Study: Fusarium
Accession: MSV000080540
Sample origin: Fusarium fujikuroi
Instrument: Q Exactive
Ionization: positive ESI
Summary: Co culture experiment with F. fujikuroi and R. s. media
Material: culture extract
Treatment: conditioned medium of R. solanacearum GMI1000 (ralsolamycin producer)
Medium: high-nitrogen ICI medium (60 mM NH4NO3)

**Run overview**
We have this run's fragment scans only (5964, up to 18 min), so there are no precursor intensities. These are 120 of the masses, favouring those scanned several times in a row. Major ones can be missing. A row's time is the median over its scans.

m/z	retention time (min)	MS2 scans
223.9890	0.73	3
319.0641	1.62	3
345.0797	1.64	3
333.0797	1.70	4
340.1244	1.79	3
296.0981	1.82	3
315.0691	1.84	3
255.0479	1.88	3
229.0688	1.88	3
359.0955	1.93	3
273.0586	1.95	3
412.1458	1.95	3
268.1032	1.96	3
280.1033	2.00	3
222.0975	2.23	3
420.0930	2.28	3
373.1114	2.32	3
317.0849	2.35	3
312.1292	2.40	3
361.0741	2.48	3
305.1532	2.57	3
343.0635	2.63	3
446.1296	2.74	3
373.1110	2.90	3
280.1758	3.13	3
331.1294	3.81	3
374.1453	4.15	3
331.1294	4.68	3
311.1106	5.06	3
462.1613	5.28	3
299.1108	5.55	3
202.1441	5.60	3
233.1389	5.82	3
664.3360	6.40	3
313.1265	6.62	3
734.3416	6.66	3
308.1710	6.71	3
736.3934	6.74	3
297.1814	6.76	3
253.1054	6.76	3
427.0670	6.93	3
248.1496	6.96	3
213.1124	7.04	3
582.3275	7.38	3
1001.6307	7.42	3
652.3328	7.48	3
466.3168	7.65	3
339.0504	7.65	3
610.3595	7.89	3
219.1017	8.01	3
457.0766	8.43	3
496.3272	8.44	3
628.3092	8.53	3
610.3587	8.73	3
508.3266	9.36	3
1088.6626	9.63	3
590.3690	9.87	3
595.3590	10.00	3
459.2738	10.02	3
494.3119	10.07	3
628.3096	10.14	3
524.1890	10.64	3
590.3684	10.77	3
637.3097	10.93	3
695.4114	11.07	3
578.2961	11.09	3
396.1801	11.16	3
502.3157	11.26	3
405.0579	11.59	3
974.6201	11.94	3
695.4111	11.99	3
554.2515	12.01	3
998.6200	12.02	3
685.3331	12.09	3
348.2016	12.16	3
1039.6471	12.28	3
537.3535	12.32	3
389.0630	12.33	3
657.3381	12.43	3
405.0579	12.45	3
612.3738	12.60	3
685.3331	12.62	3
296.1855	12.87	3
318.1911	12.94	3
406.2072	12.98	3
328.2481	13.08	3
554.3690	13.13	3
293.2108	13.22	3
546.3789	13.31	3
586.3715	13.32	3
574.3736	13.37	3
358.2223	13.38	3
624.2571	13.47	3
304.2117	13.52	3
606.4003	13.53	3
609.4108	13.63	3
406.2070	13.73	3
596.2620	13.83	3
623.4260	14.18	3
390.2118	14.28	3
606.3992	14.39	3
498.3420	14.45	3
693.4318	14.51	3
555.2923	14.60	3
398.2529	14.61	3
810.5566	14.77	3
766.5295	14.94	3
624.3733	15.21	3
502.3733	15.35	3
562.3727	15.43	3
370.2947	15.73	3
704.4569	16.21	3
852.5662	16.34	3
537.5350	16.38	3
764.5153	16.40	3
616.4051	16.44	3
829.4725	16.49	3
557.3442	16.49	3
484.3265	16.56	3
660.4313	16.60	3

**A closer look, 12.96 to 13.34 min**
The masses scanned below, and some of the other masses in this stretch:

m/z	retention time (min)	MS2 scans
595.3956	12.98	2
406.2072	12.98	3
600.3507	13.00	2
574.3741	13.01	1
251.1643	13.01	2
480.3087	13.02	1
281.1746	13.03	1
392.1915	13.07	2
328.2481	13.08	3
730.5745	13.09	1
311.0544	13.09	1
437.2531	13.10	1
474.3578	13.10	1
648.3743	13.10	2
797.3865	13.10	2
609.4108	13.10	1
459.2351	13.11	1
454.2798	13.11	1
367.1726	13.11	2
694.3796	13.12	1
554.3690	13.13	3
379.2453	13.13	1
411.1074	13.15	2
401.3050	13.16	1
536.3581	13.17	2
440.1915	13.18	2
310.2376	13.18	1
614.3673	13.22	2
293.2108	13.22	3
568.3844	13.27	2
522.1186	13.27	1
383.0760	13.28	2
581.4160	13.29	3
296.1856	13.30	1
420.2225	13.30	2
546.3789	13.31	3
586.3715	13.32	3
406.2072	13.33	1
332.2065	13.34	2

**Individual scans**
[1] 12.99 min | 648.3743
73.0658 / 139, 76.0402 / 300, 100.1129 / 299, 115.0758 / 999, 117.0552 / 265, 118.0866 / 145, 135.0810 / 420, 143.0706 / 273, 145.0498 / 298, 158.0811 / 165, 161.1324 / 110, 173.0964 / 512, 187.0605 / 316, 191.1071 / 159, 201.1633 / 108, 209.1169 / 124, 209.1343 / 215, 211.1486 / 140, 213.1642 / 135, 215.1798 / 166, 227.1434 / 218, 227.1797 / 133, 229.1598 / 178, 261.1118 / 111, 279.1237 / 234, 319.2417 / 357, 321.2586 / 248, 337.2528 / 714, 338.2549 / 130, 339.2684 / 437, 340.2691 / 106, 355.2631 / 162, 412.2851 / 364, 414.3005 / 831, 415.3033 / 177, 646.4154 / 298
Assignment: By mass alone: 135.0810 C9H11O+, 117.0552 C5H9O3+, 115.0758 C6H11O2+, 100.1129 C6H14N+, 76.0402 C2H6NO2+. Candidate ion formulas, none certain: C35H54NO10+ 0.57. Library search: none.

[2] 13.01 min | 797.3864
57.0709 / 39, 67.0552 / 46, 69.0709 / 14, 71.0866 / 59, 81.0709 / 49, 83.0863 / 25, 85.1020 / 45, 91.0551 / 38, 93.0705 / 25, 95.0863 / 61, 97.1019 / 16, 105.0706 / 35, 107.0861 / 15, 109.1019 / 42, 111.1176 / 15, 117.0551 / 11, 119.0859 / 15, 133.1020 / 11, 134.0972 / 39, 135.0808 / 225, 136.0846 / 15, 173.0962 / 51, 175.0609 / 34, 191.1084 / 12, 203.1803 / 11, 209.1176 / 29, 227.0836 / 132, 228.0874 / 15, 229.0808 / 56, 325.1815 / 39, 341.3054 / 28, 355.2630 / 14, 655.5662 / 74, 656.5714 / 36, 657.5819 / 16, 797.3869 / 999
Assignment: By mass alone: 135.0808 C9H11O+, 109.1019 C8H13+, 95.0863 C7H11+, 85.1020 C6H13+, 81.0709 C6H9+. No formula scored well. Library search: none.

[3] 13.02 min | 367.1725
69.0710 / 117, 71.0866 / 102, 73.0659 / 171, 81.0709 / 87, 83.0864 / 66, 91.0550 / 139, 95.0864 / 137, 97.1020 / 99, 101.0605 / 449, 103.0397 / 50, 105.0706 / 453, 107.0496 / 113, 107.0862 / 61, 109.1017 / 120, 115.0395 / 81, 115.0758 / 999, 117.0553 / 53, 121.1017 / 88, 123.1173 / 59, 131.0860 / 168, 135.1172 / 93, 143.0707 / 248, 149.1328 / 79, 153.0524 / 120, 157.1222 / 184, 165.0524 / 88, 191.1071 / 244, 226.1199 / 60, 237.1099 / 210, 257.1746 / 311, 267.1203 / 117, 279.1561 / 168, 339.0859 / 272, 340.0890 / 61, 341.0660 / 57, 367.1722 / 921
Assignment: Ion C17H28NaO7+, likely [M+Na]+ of C17H28O7; structure open. This ion alone may not settle the call.

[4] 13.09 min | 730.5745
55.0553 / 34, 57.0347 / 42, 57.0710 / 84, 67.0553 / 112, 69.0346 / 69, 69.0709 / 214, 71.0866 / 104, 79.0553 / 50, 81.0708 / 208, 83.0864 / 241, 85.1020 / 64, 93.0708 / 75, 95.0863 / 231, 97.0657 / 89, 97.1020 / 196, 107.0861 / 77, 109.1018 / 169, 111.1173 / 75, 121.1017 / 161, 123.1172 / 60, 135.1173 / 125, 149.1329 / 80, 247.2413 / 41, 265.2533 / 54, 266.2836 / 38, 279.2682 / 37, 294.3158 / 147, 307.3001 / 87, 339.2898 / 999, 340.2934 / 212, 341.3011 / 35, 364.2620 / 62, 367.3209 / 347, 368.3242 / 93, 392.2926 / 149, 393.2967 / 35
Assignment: Composition C41H81NO7P+; not identified further. Likely class: Glycerophospholipids.

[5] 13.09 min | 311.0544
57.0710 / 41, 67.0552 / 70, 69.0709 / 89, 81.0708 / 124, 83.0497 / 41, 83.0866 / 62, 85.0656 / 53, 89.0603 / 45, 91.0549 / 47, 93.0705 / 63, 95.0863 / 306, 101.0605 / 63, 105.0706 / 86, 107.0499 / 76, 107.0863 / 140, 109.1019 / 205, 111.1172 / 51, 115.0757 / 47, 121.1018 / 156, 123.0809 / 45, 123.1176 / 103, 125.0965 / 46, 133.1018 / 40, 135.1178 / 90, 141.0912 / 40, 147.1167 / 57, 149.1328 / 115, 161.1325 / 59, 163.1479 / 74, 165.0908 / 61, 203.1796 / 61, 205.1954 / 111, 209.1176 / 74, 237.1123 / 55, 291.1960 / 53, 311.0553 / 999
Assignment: Tentative composition C17H11O6+. This ion alone may not settle the call.

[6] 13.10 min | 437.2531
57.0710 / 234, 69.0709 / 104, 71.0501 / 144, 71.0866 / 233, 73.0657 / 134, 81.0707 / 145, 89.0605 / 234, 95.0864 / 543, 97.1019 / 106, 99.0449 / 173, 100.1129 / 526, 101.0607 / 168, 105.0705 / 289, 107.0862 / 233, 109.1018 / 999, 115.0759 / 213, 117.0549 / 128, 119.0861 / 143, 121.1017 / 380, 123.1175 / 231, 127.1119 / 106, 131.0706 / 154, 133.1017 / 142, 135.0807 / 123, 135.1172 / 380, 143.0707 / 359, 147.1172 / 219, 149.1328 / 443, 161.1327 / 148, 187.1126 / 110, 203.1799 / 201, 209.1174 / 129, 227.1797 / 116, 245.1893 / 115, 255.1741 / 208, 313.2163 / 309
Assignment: Tentative composition C24H37O7+.

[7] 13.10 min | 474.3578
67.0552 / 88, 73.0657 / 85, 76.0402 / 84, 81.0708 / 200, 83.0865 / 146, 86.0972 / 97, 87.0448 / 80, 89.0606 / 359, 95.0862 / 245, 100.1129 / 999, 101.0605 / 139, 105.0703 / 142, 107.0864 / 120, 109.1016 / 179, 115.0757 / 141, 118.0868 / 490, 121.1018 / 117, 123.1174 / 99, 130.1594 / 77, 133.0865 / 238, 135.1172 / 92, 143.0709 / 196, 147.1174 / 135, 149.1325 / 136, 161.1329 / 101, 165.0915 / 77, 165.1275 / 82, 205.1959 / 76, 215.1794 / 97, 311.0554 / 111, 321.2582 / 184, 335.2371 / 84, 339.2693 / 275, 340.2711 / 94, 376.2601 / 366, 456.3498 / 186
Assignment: Composition C29H48NO4+; not identified further.

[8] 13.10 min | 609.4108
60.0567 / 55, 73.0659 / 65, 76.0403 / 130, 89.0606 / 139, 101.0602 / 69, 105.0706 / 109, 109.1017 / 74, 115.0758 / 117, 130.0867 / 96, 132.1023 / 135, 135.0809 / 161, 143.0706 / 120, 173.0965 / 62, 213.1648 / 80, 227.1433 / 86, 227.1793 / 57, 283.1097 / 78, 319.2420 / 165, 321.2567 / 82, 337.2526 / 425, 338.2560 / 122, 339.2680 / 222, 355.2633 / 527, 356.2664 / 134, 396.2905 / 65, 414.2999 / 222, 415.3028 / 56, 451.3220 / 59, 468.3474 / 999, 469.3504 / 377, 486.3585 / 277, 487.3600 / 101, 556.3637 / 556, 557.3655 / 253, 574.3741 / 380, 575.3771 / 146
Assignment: Ion C33H57N2O8+, likely [M+NH4]+ of C33H53NO8; structure open.
Structure candidates for C33H53NO8 [M+NH4]+, most likely first:
CC(CCC(=O)NCC(=O)O)C1CCC2C3CCC4CC(OC(=O)CCCCCC(=O)O)CCC4(C)C3CC(O)C12C (in silico) (0.05)
CC(CCC(=O)NCC(=O)O)C1CCC2C3C(O)CC4CC(OC(=O)CCCCCC(=O)O)CCC4(C)C3CCC12C (in silico) (0.05)
other (0.90)

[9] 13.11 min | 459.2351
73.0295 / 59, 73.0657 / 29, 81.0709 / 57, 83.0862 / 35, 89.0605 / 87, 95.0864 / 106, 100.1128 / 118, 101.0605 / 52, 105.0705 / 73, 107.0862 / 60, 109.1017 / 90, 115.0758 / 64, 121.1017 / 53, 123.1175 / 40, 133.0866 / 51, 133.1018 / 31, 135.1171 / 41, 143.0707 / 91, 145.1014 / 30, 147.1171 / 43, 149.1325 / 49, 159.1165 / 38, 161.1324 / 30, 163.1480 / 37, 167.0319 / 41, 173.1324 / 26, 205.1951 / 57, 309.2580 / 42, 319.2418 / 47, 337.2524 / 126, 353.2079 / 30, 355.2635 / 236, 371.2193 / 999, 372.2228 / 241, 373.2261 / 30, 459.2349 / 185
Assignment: Ion C24H36NaO7+, likely [M+Na]+ of C24H36O7; structure open.

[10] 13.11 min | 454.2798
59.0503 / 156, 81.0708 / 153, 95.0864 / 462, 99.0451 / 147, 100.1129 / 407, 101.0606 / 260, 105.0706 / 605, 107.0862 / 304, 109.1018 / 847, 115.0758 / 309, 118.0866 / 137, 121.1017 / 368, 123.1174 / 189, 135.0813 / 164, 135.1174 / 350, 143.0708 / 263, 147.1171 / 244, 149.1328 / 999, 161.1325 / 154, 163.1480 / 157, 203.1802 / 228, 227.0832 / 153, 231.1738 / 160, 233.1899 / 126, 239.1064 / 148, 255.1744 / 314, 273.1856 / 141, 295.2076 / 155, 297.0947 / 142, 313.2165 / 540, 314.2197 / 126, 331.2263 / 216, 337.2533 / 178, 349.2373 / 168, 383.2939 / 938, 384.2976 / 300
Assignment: Comes out with scan 9, and the two masses fit one molecule, C24H36O7, as [M+Na]+ there and [M+NH4]+ here. That would make the ion C24H40NO7+.

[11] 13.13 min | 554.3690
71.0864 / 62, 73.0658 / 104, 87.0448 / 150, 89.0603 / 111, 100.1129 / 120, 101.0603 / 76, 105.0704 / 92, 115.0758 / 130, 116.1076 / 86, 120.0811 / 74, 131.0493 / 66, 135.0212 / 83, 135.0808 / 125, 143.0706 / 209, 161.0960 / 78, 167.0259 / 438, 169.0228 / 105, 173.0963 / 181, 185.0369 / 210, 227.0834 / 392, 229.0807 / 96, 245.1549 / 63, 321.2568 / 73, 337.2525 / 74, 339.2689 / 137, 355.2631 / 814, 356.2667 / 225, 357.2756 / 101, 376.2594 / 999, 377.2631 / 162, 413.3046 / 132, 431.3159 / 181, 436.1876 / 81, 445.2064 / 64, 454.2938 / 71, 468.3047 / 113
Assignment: Tentative composition C30H52NO8+. A better scan would help confirm this.

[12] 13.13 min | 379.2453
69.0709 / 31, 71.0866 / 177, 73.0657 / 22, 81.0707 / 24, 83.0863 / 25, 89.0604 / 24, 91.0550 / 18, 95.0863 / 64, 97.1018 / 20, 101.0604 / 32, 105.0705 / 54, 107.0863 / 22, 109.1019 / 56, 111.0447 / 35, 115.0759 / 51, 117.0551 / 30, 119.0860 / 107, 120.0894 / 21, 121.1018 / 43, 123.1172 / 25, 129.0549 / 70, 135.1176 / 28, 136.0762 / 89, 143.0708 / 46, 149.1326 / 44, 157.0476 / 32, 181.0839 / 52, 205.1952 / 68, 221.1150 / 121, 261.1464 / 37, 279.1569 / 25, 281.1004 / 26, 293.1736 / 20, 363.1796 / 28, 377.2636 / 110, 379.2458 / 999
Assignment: By mass alone: 136.0762 C8H10NO+, 129.0549 C6H9O3+, 119.0860 C9H11+, 109.1019 C8H13+, 95.0863 C7H11+. No formula scored well. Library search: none.

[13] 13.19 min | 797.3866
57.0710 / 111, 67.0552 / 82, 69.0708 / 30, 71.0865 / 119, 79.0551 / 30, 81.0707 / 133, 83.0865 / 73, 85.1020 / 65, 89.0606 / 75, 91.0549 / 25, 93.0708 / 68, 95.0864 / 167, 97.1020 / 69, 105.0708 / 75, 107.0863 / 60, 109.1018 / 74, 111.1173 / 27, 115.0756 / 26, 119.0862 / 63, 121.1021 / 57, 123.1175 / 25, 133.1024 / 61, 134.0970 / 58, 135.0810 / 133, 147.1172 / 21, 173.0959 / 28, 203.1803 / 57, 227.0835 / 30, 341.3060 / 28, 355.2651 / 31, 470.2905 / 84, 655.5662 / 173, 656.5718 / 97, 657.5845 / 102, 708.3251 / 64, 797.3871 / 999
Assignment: By mass alone: 135.0810 C9H11O+, 105.0708 C8H9+, 95.0864 C7H11+, 89.0606 C4H9O2+, 81.0707 C6H9+. No formula scored well. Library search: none.

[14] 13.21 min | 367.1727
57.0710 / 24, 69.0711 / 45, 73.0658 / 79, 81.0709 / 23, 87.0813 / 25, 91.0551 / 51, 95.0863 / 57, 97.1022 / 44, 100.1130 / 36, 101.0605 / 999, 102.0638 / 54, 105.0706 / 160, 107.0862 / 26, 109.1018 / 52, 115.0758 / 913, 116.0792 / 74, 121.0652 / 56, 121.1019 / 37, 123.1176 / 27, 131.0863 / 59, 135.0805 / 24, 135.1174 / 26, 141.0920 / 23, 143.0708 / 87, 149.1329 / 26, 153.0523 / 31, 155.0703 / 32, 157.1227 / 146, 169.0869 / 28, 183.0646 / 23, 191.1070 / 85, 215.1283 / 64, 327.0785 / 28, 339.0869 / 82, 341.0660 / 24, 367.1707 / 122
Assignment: Ion C17H28NaO7+, likely [M+Na]+ of C17H28O7; structure open. This ion alone may not settle the call.

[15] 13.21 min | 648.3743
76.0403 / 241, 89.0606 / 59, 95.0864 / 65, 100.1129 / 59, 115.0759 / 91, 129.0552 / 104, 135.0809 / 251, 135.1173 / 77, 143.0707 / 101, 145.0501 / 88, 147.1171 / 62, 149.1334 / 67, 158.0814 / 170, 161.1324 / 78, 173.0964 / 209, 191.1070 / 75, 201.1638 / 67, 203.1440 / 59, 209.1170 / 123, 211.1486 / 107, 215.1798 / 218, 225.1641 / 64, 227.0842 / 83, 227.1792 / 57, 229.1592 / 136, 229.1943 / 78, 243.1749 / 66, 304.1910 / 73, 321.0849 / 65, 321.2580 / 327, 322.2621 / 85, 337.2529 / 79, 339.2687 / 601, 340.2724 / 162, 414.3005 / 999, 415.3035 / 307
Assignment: By mass alone: 161.1324 C12H17+, 145.0501 C6H9O4+, 135.0809 C9H11O+, 129.0552 C6H9O3+, 115.0759 C6H11O2+. No formula scored well. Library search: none.

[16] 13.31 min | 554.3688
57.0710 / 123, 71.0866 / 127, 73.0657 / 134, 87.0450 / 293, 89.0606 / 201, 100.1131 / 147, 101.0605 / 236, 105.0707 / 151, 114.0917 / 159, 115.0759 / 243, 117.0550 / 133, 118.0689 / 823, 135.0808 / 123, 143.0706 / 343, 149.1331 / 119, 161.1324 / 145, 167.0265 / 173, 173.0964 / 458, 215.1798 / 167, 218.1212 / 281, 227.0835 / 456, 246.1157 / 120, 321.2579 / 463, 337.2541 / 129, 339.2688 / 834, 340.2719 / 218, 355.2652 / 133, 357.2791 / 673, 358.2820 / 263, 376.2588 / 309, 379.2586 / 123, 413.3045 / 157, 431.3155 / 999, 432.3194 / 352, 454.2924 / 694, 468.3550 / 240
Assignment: Tentative composition C30H52NO8+.

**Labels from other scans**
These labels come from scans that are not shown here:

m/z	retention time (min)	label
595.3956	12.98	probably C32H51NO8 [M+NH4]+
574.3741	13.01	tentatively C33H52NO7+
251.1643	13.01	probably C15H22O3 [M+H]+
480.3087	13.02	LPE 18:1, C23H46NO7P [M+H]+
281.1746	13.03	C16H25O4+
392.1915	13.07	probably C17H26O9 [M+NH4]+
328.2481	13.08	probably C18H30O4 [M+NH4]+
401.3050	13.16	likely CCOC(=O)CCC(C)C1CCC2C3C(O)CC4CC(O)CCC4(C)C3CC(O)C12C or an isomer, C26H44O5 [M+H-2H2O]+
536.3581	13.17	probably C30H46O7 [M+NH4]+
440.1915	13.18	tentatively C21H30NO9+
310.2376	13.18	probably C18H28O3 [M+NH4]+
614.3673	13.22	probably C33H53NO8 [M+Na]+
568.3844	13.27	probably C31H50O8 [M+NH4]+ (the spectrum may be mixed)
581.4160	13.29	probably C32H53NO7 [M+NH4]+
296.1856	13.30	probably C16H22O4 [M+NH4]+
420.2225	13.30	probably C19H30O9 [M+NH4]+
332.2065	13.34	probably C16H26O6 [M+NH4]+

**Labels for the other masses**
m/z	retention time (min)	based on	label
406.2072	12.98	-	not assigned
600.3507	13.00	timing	probably [M+Na]+ of the molecule that gives 595.3956 (C32H51NO8)
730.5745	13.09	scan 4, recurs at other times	C41H81NO7P+ (perhaps background, or a peak's tail)
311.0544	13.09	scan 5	tentatively C17H11O6+
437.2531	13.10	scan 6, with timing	probably [M+H]+ of the molecule that gives 459.2351 (C24H36O7)
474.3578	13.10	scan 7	C29H48NO4+
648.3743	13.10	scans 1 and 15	not assigned
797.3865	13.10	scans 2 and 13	not assigned
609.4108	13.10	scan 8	probably C33H53NO8 [M+NH4]+
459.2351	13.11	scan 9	probably C24H36O7 [M+Na]+
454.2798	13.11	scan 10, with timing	probably [M+NH4]+ of the molecule that gives 459.2351 (C24H36O7)
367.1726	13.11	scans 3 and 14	probably C17H28O7 [M+Na]+
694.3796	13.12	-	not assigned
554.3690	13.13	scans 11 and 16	tentatively C30H52NO8+
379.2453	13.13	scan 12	not assigned
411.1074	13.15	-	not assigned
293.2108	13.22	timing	probably [M+H]+ of the molecule that gives 310.2376 (C18H28O3)
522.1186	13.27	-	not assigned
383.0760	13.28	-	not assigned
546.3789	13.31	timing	probably [M+H-H2O]+ of the molecule that gives 581.4160 (C32H53NO7)
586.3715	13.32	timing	probably [M+Na]+ of the molecule that gives 581.4160 (C32H53NO7)
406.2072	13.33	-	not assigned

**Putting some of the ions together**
- At 12.98 min, 2 masses probably come from one molecule, C32H51NO8: 595.3956 [M+NH4]+ and 600.3507 [M+Na]+.
- At 13.11 min, 3 masses probably come from one molecule, C24H36O7: 459.2351 [M+Na]+, 437.2531 [M+H]+ and 454.2798 [M+NH4]+.
- At 13.18 min, 2 masses probably come from one molecule, C18H28O3: 310.2376 [M+NH4]+ and 293.2108 [M+H]+.
- At 13.29 min, 3 masses probably come from one molecule, C32H53NO7: 581.4160 [M+NH4]+, 586.3715 [M+Na]+ and 546.3789 [M+H-H2O]+.